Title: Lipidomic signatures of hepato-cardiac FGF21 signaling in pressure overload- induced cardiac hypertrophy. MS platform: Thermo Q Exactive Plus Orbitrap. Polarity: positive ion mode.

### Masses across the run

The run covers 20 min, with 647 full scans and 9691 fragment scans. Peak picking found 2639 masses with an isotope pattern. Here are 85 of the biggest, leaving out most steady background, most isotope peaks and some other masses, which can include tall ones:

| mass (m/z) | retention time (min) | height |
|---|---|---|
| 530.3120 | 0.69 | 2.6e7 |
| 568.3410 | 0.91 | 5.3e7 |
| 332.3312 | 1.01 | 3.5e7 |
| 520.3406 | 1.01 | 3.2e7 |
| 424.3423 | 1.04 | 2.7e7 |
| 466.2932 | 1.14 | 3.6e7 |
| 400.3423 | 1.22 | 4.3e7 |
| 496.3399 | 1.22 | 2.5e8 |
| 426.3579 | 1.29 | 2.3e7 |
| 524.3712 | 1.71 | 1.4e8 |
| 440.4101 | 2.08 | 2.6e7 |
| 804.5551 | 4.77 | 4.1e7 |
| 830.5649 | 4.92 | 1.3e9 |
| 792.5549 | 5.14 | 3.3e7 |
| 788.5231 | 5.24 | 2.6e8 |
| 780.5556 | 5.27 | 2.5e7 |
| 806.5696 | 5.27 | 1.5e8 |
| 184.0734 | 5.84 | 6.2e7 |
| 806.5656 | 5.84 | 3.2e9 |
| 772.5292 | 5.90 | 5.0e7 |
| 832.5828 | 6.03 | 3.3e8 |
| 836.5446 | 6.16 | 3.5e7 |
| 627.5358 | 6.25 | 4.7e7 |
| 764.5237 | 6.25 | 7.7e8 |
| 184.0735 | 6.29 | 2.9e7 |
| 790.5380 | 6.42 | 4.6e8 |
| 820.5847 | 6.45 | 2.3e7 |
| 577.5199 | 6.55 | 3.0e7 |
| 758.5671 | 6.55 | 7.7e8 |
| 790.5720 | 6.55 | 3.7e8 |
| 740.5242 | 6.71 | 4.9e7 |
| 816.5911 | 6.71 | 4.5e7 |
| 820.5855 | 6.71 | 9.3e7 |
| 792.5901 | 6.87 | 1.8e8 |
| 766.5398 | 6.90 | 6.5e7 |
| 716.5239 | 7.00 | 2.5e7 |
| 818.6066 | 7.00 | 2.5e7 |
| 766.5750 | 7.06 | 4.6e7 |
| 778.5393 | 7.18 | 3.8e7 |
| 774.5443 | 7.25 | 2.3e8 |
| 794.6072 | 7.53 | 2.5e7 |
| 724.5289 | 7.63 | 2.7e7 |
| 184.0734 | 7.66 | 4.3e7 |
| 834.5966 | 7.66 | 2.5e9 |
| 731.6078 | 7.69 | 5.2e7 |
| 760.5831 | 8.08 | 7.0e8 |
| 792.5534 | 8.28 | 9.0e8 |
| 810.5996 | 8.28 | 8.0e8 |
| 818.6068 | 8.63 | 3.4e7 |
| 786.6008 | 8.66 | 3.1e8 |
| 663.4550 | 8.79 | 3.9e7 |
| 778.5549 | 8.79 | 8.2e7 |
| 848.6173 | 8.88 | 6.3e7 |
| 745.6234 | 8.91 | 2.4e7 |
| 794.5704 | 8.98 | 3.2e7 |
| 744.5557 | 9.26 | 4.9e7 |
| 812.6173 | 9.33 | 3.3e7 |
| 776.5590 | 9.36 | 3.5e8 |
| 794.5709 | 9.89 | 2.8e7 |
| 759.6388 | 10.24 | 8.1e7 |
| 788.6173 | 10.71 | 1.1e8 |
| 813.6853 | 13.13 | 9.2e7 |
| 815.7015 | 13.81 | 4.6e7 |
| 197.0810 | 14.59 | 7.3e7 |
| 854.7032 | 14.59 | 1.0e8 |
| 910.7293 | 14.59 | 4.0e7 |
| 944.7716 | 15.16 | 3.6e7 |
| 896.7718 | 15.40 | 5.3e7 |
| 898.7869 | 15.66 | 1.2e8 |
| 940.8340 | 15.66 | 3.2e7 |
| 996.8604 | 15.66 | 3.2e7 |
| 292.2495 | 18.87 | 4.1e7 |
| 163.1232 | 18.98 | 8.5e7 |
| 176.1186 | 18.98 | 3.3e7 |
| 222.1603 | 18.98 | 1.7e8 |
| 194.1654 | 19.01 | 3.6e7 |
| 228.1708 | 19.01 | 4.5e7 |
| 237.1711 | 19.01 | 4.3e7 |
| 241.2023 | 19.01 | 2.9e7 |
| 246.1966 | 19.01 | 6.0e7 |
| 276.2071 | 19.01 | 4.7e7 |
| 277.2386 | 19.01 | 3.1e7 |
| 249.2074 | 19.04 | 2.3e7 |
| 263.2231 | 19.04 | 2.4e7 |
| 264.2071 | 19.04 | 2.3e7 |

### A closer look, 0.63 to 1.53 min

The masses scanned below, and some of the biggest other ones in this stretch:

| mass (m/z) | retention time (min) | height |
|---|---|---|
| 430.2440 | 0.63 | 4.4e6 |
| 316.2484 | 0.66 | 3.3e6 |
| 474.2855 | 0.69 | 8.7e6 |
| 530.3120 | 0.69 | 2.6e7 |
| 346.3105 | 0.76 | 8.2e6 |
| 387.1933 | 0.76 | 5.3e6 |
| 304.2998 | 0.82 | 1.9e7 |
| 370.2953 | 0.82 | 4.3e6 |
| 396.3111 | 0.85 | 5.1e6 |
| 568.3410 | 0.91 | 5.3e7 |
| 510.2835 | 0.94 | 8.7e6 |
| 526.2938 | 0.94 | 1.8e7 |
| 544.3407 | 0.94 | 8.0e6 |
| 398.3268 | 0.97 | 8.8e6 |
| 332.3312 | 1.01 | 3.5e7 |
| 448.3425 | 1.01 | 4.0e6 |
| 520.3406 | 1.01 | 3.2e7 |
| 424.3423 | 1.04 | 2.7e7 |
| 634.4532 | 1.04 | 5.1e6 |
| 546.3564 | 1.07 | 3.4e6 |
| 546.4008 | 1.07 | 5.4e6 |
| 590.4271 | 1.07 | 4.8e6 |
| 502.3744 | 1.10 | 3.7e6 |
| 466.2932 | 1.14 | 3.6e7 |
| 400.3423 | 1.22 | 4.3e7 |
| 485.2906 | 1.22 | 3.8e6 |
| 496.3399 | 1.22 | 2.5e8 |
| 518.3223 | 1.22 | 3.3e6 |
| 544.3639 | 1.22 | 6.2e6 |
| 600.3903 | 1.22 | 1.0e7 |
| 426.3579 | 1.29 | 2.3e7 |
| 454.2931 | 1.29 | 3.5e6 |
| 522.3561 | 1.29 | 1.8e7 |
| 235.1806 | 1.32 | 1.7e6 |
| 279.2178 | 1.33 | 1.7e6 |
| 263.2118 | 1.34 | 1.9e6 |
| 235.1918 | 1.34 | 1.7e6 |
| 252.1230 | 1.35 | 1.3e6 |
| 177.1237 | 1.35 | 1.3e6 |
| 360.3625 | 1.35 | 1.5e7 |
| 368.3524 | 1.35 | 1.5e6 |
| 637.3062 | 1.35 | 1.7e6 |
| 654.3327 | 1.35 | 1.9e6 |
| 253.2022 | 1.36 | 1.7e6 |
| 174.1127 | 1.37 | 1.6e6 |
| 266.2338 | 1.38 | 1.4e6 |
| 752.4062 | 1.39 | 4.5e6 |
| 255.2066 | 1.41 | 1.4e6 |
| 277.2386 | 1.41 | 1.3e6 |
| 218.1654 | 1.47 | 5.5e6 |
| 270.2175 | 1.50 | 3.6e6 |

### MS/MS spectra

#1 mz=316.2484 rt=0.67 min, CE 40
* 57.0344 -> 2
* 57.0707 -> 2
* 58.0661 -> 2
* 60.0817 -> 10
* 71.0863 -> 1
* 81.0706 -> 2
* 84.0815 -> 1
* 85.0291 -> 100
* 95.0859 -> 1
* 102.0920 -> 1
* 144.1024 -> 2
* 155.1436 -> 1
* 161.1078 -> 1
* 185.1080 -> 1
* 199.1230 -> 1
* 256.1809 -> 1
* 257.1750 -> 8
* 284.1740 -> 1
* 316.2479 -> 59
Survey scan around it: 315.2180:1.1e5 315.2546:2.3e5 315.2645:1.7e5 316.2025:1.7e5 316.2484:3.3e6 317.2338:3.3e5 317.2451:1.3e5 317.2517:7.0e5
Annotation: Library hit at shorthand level: CAR 10:0 | C17H33NO4 | [M+H]+.
Peaks:
  m/z 57.0344 C3H5O+
  m/z 57.0707 C4H9+
  m/z 60.0817 C3H10N+
  m/z 71.0863 C5H11+
  m/z 81.0706 C6H9+
  m/z 85.0291 C4H5O2+
  m/z 95.0859 C7H11+
  m/z 144.1024 C7H14NO2+ (loss of C10H20O2)
  m/z 155.1436 C10H19O+ (loss of C7H15NO3)
  m/z 316.2479 C17H34NO4+ (precursor)

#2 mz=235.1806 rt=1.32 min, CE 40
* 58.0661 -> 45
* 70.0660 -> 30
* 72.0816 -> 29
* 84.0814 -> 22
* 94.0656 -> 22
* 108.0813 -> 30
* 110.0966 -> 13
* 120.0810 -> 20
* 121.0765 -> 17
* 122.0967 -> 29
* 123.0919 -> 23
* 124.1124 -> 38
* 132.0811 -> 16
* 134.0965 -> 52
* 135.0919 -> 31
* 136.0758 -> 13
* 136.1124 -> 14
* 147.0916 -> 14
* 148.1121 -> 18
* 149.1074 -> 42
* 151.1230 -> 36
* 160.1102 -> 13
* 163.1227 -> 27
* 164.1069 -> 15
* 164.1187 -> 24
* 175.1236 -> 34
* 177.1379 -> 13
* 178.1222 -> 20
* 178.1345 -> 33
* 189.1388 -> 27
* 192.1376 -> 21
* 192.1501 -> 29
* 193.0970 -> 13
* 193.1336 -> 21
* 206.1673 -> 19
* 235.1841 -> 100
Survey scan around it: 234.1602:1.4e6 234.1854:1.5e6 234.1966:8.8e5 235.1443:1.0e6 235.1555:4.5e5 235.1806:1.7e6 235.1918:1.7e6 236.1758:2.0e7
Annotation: Losses from the precursor: C3H6 to 193.1336, C2H6O to 189.1388. Fragments with one fitting formula: 164.1187 C9H14N3+, 136.1124 C9H14N+, 132.0811 C9H10N+, 124.1124 C8H14N+, 123.0919 C7H11N2+, 121.0765 C7H9N2+, 110.0966 C7H12N+, 108.0813 C7H10N+, 94.0656 C6H8N+, 84.0814 C5H10N+, 72.0816 C4H10N+, 70.0660 C4H8N+. Commonly read as 84.0814 (lysine or pipecolate immonium), 70.0660 (proline immonium), though other structures fit. The spectrum may be mixed.

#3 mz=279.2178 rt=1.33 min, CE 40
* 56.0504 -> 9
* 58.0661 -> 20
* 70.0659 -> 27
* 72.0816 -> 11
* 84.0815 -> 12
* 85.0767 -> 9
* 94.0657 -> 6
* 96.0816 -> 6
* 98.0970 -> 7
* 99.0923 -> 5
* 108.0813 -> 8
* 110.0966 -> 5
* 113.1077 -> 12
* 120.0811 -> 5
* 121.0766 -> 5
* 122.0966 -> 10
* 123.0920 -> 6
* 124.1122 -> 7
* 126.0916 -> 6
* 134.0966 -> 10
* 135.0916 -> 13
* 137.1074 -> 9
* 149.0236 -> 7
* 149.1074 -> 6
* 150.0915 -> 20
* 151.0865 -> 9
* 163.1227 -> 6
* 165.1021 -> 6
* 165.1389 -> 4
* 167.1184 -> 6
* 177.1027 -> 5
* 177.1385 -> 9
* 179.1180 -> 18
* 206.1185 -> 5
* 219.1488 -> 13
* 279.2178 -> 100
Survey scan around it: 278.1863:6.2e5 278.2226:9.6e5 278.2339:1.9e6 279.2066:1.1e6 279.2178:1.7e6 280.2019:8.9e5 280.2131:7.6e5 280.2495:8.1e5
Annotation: Fragments with one fitting formula: 167.1184 C9H15N2O+, 165.1389 C10H17N2+, 124.1122 C8H14N+, 123.0920 C7H11N2+, 121.0766 C7H9N2+, 113.1077 C6H13N2+, 110.0966 C7H12N+, 108.0813 C7H10N+, 99.0923 C5H11N2+, 98.0970 C6H12N+, 96.0816 C6H10N+, 94.0657 C6H8N+, 85.0767 C4H9N2+, 84.0815 C5H10N+, 72.0816 C4H10N+, 70.0659 C4H8N+. Commonly read as 84.0815 (lysine or pipecolate immonium), 70.0659 (proline immonium), though other structures fit. The spectrum may be mixed.

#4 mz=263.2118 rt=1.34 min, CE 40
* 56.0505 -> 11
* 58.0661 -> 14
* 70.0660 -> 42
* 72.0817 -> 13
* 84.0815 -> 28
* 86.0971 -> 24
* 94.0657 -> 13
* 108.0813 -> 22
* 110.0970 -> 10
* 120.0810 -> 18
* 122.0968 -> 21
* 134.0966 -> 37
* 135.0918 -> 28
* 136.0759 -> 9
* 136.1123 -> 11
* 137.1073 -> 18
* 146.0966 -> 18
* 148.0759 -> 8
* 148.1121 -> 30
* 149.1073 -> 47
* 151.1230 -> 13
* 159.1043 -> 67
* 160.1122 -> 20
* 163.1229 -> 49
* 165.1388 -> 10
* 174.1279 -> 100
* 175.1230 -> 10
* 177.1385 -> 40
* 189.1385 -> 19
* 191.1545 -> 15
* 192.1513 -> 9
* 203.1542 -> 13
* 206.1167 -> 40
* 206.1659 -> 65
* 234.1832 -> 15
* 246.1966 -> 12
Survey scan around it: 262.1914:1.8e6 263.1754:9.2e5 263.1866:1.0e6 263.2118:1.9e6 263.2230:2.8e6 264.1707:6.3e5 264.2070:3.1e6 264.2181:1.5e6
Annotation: Fragments with one fitting formula: 146.0966 C10H12N+, 136.1123 C9H14N+, 110.0970 C7H12N+, 108.0813 C7H10N+, 94.0657 C6H8N+, 86.0971 C5H12N+, 84.0815 C5H10N+, 72.0817 C4H10N+, 70.0660 C4H8N+. Commonly read as 86.0971 (leucine or isoleucine immonium), 84.0815 (lysine or pipecolate immonium), 70.0660 (proline immonium), though other structures fit. The spectrum may be mixed.

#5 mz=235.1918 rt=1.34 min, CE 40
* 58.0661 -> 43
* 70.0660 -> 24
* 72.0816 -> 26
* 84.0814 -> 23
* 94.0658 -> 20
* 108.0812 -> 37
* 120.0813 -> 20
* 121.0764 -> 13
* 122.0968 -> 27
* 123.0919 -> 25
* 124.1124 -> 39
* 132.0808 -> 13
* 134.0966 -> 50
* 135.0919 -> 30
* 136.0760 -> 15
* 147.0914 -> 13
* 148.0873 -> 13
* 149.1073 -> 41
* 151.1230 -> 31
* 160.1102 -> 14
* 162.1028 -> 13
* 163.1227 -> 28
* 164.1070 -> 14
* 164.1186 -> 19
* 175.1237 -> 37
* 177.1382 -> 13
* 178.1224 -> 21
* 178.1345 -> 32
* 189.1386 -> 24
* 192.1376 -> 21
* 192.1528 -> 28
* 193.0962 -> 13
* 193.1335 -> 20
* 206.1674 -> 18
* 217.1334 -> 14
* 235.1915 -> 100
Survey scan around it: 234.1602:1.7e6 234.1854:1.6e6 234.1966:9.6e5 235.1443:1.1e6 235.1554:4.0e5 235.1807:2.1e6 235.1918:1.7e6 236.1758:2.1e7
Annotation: Fragments with one fitting formula: 164.1186 C9H14N3+, 162.1028 C9H12N3+, 148.0873 C8H10N3+, 124.1124 C8H14N+, 123.0919 C7H11N2+, 121.0764 C7H9N2+, 108.0812 C7H10N+, 94.0658 C6H8N+, 84.0814 C5H10N+, 72.0816 C4H10N+, 70.0660 C4H8N+. Commonly read as 84.0814 (lysine or pipecolate immonium), 70.0660 (proline immonium), though other structures fit. The spectrum may be mixed.

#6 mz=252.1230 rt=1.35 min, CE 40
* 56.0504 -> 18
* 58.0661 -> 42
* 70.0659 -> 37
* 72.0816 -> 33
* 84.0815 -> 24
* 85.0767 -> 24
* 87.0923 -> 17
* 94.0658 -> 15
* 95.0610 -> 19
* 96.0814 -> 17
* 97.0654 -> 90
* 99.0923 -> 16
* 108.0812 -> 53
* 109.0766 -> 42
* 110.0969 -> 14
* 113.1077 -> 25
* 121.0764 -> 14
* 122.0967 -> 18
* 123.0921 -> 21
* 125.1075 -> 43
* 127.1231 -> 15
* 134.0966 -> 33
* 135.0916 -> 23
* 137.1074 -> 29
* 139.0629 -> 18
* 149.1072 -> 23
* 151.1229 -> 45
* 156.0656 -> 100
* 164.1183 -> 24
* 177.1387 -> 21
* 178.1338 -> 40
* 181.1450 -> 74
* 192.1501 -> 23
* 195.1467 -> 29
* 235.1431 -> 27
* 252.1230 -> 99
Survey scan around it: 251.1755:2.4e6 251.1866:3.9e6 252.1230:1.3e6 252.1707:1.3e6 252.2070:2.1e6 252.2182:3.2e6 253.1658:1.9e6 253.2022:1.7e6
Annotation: Ion formula probably C13H18NO4+. The call may need more than this one scan. The spectrum may be mixed.

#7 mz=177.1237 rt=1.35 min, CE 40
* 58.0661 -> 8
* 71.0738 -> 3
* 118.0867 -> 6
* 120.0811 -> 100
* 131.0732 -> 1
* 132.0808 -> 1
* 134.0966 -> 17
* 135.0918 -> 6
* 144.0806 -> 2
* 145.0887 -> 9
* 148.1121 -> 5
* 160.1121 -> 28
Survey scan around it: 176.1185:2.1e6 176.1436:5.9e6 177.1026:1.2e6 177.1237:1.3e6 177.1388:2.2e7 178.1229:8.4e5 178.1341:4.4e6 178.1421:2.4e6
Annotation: Fragments with one fitting formula: 118.0867 C5H12NO2+. The spectrum may be mixed.

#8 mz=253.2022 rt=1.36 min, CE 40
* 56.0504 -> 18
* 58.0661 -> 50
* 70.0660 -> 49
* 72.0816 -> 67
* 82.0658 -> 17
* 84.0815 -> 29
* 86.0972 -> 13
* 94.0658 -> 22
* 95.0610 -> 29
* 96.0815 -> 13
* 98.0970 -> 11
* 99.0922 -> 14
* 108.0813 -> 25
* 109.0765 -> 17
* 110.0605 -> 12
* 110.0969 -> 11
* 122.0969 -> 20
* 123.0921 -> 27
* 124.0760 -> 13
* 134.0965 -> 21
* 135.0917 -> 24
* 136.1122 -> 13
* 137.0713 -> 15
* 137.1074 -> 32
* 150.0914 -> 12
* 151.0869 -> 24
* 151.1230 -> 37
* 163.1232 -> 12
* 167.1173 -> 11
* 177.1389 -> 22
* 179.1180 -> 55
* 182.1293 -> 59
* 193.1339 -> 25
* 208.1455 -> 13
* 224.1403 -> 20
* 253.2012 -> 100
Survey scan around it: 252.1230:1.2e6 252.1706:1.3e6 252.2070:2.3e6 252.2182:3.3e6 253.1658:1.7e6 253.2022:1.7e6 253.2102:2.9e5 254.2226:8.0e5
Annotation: Fragments with one fitting formula: 137.1074 C8H13N2+, 136.1122 C9H14N+, 124.0760 C7H10NO+, 123.0921 C7H11N2+, 110.0969 C7H12N+, 110.0605 C6H8NO+, 109.0765 C6H9N2+, 108.0813 C7H10N+, 99.0922 C5H11N2+, 98.0970 C6H12N+, 96.0815 C6H10N+, 95.0610 C5H7N2+, 94.0658 C6H8N+, 86.0972 C5H12N+, 84.0815 C5H10N+, 82.0658 C5H8N+, 72.0816 C4H10N+, 70.0660 C4H8N+. Commonly read as 86.0972 (leucine or isoleucine immonium), 84.0815 (lysine or pipecolate immonium), 70.0660 (proline immonium), though other structures fit. The spectrum may be mixed.

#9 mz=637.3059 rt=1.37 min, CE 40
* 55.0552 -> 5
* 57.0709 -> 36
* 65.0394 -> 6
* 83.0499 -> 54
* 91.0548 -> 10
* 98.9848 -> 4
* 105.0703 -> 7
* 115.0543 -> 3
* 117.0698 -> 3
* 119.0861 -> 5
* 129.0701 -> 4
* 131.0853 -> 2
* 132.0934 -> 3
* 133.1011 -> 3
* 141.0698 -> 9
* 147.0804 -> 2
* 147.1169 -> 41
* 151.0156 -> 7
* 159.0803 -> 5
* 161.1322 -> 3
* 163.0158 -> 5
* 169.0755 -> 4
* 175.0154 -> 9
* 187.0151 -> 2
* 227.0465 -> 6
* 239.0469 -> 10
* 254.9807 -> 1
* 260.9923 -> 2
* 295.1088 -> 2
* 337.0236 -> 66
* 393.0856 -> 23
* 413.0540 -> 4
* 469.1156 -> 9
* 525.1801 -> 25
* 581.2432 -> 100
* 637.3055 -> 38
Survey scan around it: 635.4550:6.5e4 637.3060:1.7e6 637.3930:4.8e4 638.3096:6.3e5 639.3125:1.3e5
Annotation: Ion formula probably C33H51O8P2+.

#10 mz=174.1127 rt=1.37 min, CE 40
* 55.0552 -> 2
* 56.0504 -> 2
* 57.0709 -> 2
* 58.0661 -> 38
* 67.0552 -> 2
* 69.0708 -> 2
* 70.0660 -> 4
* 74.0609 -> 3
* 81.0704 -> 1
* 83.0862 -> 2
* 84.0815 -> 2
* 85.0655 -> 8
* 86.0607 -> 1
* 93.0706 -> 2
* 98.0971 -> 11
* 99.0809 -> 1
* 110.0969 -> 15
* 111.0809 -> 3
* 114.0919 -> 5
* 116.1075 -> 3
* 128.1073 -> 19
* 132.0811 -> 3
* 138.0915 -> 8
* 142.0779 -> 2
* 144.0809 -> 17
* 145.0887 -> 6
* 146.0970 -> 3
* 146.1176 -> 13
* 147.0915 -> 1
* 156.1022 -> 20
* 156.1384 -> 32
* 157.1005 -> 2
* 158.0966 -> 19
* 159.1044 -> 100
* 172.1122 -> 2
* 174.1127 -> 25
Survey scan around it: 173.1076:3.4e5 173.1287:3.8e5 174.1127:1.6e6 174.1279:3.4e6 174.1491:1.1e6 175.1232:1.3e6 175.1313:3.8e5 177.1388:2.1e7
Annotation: Ion C8H16NO3+, likely [M+H]+ of C8H15NO3; structure open. The spectrum may be mixed.

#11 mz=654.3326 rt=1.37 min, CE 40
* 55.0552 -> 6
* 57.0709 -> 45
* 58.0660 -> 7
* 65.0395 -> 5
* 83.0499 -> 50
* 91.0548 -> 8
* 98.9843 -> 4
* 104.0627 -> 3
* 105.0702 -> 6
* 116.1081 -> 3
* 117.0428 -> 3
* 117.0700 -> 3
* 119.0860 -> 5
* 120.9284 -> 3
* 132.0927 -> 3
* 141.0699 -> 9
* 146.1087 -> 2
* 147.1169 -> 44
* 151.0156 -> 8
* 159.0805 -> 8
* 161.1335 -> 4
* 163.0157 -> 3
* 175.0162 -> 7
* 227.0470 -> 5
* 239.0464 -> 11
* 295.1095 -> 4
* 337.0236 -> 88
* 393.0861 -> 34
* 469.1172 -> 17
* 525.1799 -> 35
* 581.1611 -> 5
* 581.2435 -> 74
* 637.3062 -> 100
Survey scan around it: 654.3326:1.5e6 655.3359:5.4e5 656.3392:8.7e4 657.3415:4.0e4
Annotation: [M+NH4]+ of C33H50O8P2; best candidate, uncertain: CC(C)(C)c1ccc(OP2(=O)OCC3(CO2)COP(=O)(Oc2ccc(C(C)(C)C)cc2C(C)(C)C)OC3)c(C(C)(C)C)c1.
Peaks:
  m/z 55.0552 C4H7+
  m/z 57.0709 C4H9+
  m/z 65.0395 C5H5+
  m/z 83.0499 C5H7O+
  m/z 91.0548 C7H7+
  m/z 105.0702 C8H9+
  m/z 119.0860 C9H11+
  m/z 141.0699 C11H9+
  m/z 147.1169 C11H15+
  m/z 151.0156 C4H8O4P+
  m/z 159.0805 C11H11O+
  m/z 175.0162 C6H8O4P+
  m/z 227.0470 C10H12O4P+
  m/z 239.0464 C4H17O7P2+
  m/z 637.3062 C33H51O8P2+ (loss of NH3)
Ranked candidates for C33H50O8P2 [M+NH4]+:
  CC(C)(C)c1ccc(OP2(=O)OCC3(CO2)COP(=O)(Oc2ccc(C(C)(C)C)cc2C(C)(C)C)OC3)c(C(C)(C)C)c1: 0.51
  not listed: 0.49

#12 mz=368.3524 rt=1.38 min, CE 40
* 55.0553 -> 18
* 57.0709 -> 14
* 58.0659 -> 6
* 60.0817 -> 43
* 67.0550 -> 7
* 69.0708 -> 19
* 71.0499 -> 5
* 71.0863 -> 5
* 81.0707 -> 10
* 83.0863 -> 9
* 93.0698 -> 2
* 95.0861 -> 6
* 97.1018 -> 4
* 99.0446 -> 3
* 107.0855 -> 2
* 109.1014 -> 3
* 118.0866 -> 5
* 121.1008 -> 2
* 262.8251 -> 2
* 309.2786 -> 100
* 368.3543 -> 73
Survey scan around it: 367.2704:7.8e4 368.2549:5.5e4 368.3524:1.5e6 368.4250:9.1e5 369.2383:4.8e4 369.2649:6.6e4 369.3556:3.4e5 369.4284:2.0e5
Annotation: Ion formula probably C23H46NO2+.
Peaks:
  m/z 55.0553 C4H7+
  m/z 57.0709 C4H9+
  m/z 58.0659 C3H8N+
  m/z 60.0817 C3H10N+
  m/z 67.0550 C5H7+
  m/z 69.0708 C5H9+
  m/z 71.0499 C4H7O+
  m/z 71.0863 C5H11+
  m/z 81.0707 C6H9+
  m/z 83.0863 C6H11+
  m/z 95.0861 C7H11+
  m/z 97.1018 C7H13+
  m/z 118.0866 C5H12NO2+
  m/z 368.3543 C23H46NO2+ (precursor)

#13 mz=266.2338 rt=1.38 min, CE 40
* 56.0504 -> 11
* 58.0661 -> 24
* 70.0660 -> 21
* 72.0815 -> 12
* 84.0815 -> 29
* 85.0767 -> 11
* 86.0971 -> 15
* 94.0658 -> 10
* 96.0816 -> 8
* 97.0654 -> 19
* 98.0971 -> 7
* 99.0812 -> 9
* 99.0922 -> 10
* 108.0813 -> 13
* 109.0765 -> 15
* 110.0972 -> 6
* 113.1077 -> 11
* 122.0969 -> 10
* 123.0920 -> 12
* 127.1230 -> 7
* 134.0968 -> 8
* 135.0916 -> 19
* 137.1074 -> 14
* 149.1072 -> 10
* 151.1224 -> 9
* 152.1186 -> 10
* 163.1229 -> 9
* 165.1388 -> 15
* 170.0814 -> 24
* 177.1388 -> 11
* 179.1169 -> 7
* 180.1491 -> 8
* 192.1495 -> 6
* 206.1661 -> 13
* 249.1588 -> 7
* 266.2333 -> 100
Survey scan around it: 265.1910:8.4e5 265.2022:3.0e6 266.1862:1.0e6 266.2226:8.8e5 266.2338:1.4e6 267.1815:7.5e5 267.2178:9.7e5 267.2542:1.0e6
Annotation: Fragments with one fitting formula: 152.1186 C8H14N3+, 137.1074 C8H13N2+, 123.0920 C7H11N2+, 113.1077 C6H13N2+, 109.0765 C6H9N2+, 99.0922 C5H11N2+, 85.0767 C4H9N2+. The spectrum may be mixed.

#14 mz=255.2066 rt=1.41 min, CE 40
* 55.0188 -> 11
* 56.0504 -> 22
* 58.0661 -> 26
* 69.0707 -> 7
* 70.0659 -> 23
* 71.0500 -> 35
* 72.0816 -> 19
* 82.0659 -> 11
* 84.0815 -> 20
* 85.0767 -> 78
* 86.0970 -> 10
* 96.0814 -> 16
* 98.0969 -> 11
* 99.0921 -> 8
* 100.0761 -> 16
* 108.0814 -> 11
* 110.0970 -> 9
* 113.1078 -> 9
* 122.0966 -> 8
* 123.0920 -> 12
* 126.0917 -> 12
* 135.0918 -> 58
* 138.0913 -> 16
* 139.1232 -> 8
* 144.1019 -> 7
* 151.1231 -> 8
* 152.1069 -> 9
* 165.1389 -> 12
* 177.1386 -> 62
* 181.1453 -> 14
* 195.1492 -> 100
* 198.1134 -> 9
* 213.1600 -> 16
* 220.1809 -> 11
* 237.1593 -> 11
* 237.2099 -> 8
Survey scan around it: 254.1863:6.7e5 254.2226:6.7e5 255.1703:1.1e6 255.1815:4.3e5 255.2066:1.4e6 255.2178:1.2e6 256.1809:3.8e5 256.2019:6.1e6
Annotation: Fragments with one fitting formula: 165.1389 C10H17N2+, 139.1232 C8H15N2+, 126.0917 C7H12NO+, 123.0920 C7H11N2+, 113.1078 C6H13N2+, 110.0970 C7H12N+, 108.0814 C7H10N+, 100.0761 C5H10NO+, 99.0921 C5H11N2+, 98.0969 C6H12N+, 96.0814 C6H10N+, 86.0970 C5H12N+, 85.0767 C4H9N2+, 84.0815 C5H10N+, 82.0659 C5H8N+, 72.0816 C4H10N+, 71.0500 C4H7O+, 70.0659 C4H8N+, 69.0707 C5H9+, 56.0504 C3H6N+. Commonly read as 84.0815 (lysine or pipecolate immonium), 70.0659 (proline immonium), though other structures fit. The spectrum may be mixed.

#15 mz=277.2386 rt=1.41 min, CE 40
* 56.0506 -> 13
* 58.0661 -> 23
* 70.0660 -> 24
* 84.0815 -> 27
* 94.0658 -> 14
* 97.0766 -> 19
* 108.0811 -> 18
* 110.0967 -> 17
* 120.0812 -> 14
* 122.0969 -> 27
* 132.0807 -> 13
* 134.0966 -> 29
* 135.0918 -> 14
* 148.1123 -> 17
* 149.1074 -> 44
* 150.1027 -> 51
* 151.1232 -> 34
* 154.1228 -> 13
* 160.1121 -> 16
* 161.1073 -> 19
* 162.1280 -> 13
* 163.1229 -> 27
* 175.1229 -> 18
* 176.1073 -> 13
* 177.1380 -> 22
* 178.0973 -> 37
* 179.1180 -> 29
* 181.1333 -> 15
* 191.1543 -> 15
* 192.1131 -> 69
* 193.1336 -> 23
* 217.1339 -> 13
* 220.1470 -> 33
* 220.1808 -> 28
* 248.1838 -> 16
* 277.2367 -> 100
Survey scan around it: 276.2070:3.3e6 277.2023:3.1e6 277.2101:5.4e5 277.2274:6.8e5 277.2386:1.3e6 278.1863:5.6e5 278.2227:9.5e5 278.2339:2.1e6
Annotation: Fragments with one fitting formula: 162.1280 C11H16N+, 151.1232 C9H15N2+, 148.1123 C10H14N+, 110.0967 C7H12N+, 108.0811 C7H10N+, 97.0766 C5H9N2+, 94.0658 C6H8N+, 84.0815 C5H10N+, 70.0660 C4H8N+. Commonly read as 84.0815 (lysine or pipecolate immonium), 70.0660 (proline immonium), though other structures fit. The spectrum may be mixed.

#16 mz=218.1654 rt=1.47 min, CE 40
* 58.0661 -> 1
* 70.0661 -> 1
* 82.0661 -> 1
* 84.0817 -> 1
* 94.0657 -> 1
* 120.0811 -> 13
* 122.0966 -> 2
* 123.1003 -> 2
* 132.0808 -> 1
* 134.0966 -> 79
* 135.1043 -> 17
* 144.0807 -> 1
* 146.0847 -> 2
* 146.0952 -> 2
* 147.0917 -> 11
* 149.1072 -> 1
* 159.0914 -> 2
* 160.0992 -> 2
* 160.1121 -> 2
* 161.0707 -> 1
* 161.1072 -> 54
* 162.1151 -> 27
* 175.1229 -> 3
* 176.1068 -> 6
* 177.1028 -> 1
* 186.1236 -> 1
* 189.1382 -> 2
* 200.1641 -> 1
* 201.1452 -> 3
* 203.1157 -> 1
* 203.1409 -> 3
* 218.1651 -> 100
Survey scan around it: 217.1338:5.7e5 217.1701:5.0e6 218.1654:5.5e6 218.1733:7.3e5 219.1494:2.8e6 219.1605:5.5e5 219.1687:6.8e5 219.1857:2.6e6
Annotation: Ion formula probably C13H20N3+.
Peaks:
  m/z 147.0917 C9H11N2+ (loss of C4H9N)
  m/z 161.1072 C10H13N2+ (loss of C3H7N)
  m/z 162.1151 C10H14N2+•
  m/z 218.1651 C13H20N3+ (precursor)

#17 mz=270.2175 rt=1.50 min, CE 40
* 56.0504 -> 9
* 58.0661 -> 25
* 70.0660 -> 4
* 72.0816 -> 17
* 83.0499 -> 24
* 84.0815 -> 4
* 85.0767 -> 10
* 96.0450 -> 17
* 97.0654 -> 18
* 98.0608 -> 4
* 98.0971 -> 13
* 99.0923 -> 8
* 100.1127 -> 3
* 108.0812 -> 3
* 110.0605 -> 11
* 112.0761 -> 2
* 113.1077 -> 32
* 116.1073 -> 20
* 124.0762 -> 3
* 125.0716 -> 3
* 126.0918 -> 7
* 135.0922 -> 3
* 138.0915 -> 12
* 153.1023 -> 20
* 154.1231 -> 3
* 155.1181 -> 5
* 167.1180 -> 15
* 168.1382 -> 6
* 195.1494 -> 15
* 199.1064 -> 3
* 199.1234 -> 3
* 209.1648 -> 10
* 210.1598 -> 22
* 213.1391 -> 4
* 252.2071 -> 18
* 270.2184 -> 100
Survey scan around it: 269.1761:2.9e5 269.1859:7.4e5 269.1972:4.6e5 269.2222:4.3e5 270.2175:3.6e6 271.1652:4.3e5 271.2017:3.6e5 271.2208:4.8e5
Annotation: Losses from the precursor: H2O to 252.2071. Fragments with one fitting formula: 126.0918 C7H12NO+, 125.0716 C6H9N2O+, 124.0762 C7H10NO+, 116.1073 C6H14NO+, 113.1077 C6H13N2+, 112.0761 C6H10NO+, 110.0605 C6H8NO+, 108.0812 C7H10N+, 100.1127 C6H14N+, 99.0923 C5H11N2+, 98.0971 C6H12N+, 98.0608 C5H8NO+, 97.0654 C6H9O+, 96.0450 C5H6NO+, 85.0767 C4H9N2+, 84.0815 C5H10N+, 83.0499 C5H7O+, 72.0816 C4H10N+, 70.0660 C4H8N+.

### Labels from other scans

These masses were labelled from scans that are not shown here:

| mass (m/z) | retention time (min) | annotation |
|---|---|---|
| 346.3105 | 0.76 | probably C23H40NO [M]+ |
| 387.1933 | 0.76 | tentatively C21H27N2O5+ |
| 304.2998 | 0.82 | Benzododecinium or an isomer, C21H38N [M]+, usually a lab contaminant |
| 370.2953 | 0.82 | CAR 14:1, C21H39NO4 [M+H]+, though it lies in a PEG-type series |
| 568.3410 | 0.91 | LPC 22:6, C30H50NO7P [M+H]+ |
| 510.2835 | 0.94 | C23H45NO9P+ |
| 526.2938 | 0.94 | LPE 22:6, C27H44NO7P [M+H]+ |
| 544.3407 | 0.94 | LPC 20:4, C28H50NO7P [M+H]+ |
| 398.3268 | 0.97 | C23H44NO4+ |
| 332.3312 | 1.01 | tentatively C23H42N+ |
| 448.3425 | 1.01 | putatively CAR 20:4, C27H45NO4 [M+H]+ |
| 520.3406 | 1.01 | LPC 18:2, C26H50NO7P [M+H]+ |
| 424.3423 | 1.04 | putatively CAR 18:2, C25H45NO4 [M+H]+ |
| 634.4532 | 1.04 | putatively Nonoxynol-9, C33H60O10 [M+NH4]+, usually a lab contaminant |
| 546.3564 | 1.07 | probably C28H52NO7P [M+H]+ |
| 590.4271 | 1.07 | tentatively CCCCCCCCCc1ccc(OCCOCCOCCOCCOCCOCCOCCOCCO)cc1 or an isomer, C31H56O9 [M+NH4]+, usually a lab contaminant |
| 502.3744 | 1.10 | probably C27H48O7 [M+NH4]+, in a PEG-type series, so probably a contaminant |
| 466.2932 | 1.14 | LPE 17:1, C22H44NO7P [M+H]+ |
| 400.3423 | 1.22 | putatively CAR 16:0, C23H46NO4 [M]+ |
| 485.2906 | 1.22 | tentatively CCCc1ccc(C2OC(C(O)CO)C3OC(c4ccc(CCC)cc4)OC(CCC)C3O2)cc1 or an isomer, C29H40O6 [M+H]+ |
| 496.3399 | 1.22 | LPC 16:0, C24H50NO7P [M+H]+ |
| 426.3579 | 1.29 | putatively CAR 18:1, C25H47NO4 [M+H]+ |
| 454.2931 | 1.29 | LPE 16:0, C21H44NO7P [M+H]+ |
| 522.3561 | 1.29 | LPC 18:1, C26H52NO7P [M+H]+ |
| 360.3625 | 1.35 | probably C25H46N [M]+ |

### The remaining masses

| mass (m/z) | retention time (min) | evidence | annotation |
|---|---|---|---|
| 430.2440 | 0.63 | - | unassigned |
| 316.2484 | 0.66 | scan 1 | putatively CAR 10:0, C17H33NO4 [M+H]+ |
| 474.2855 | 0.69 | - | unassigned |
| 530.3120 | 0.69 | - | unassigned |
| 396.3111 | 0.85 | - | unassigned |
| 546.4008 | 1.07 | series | likely an ethoxylated polymer, one of a series 44.026 Da apart in neutral mass |
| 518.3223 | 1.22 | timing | probably [M+Na]+ of the molecule that gives 496.3399 (LPC 16:0) |
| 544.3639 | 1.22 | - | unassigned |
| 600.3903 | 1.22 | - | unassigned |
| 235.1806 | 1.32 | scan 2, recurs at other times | unassigned (perhaps background, or a peak's tail) |
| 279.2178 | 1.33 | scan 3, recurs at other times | unassigned (perhaps background, or a peak's tail) |
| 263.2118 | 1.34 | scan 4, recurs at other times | unassigned (perhaps background, or a peak's tail) |
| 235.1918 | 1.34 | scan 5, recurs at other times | unassigned (perhaps background, or a peak's tail) |
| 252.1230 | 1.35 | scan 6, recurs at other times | tentatively C13H18NO4+ (the spectrum may be mixed) (perhaps background, or a peak's tail) |
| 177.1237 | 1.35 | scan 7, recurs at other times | unassigned (perhaps background, or a peak's tail) |
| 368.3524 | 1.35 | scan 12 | tentatively C23H46NO2+ |
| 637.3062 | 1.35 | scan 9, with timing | probably [M+H]+ of the molecule that gives 654.3327 (C33H50O8P2), usually a lab contaminant |
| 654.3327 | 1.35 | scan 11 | tentatively CC(C)(C)c1ccc(OP2(=O)OCC3(CO2)COP(=O)(Oc2ccc(C(C)(C)C)cc2C(C)(C)C)OC3)c(C(C)(C)C)c1, C33H50O8P2 [M+NH4]+, usually a lab contaminant |
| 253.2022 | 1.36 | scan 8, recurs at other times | unassigned (perhaps background, or a peak's tail) |
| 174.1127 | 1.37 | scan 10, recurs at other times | probably C8H15NO3 [M+H]+ (the spectrum may be mixed) (perhaps background, or a peak's tail) |
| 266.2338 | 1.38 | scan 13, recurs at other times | unassigned (perhaps background, or a peak's tail) |
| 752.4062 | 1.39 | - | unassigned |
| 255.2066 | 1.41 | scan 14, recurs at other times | unassigned (perhaps background, or a peak's tail) |
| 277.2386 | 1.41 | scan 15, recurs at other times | unassigned (perhaps background, or a peak's tail) |
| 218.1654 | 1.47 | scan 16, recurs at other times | tentatively C13H20N3+ (perhaps background, or a peak's tail) |
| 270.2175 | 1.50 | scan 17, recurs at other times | unassigned (perhaps background, or a peak's tail) |

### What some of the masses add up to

- At 1.22 min, 2 masses probably come from one molecule, LPC 16:0 (C24H50NO7P): 496.3399 [M+H]+ and 518.3223 [M+Na]+.
- At 1.35 min, 2 masses probably come from one molecule, tentatively CC(C)(C)c1ccc(OP2(=O)OCC3(CO2)COP(=O)(Oc2ccc(C(C)(C)C)cc2C(C)(C)C)OC3)c(C(C)(C)C)c1 (C33H50O8P2), usually a lab contaminant: 654.3327 [M+NH4]+ and 637.3062 [M+H]+.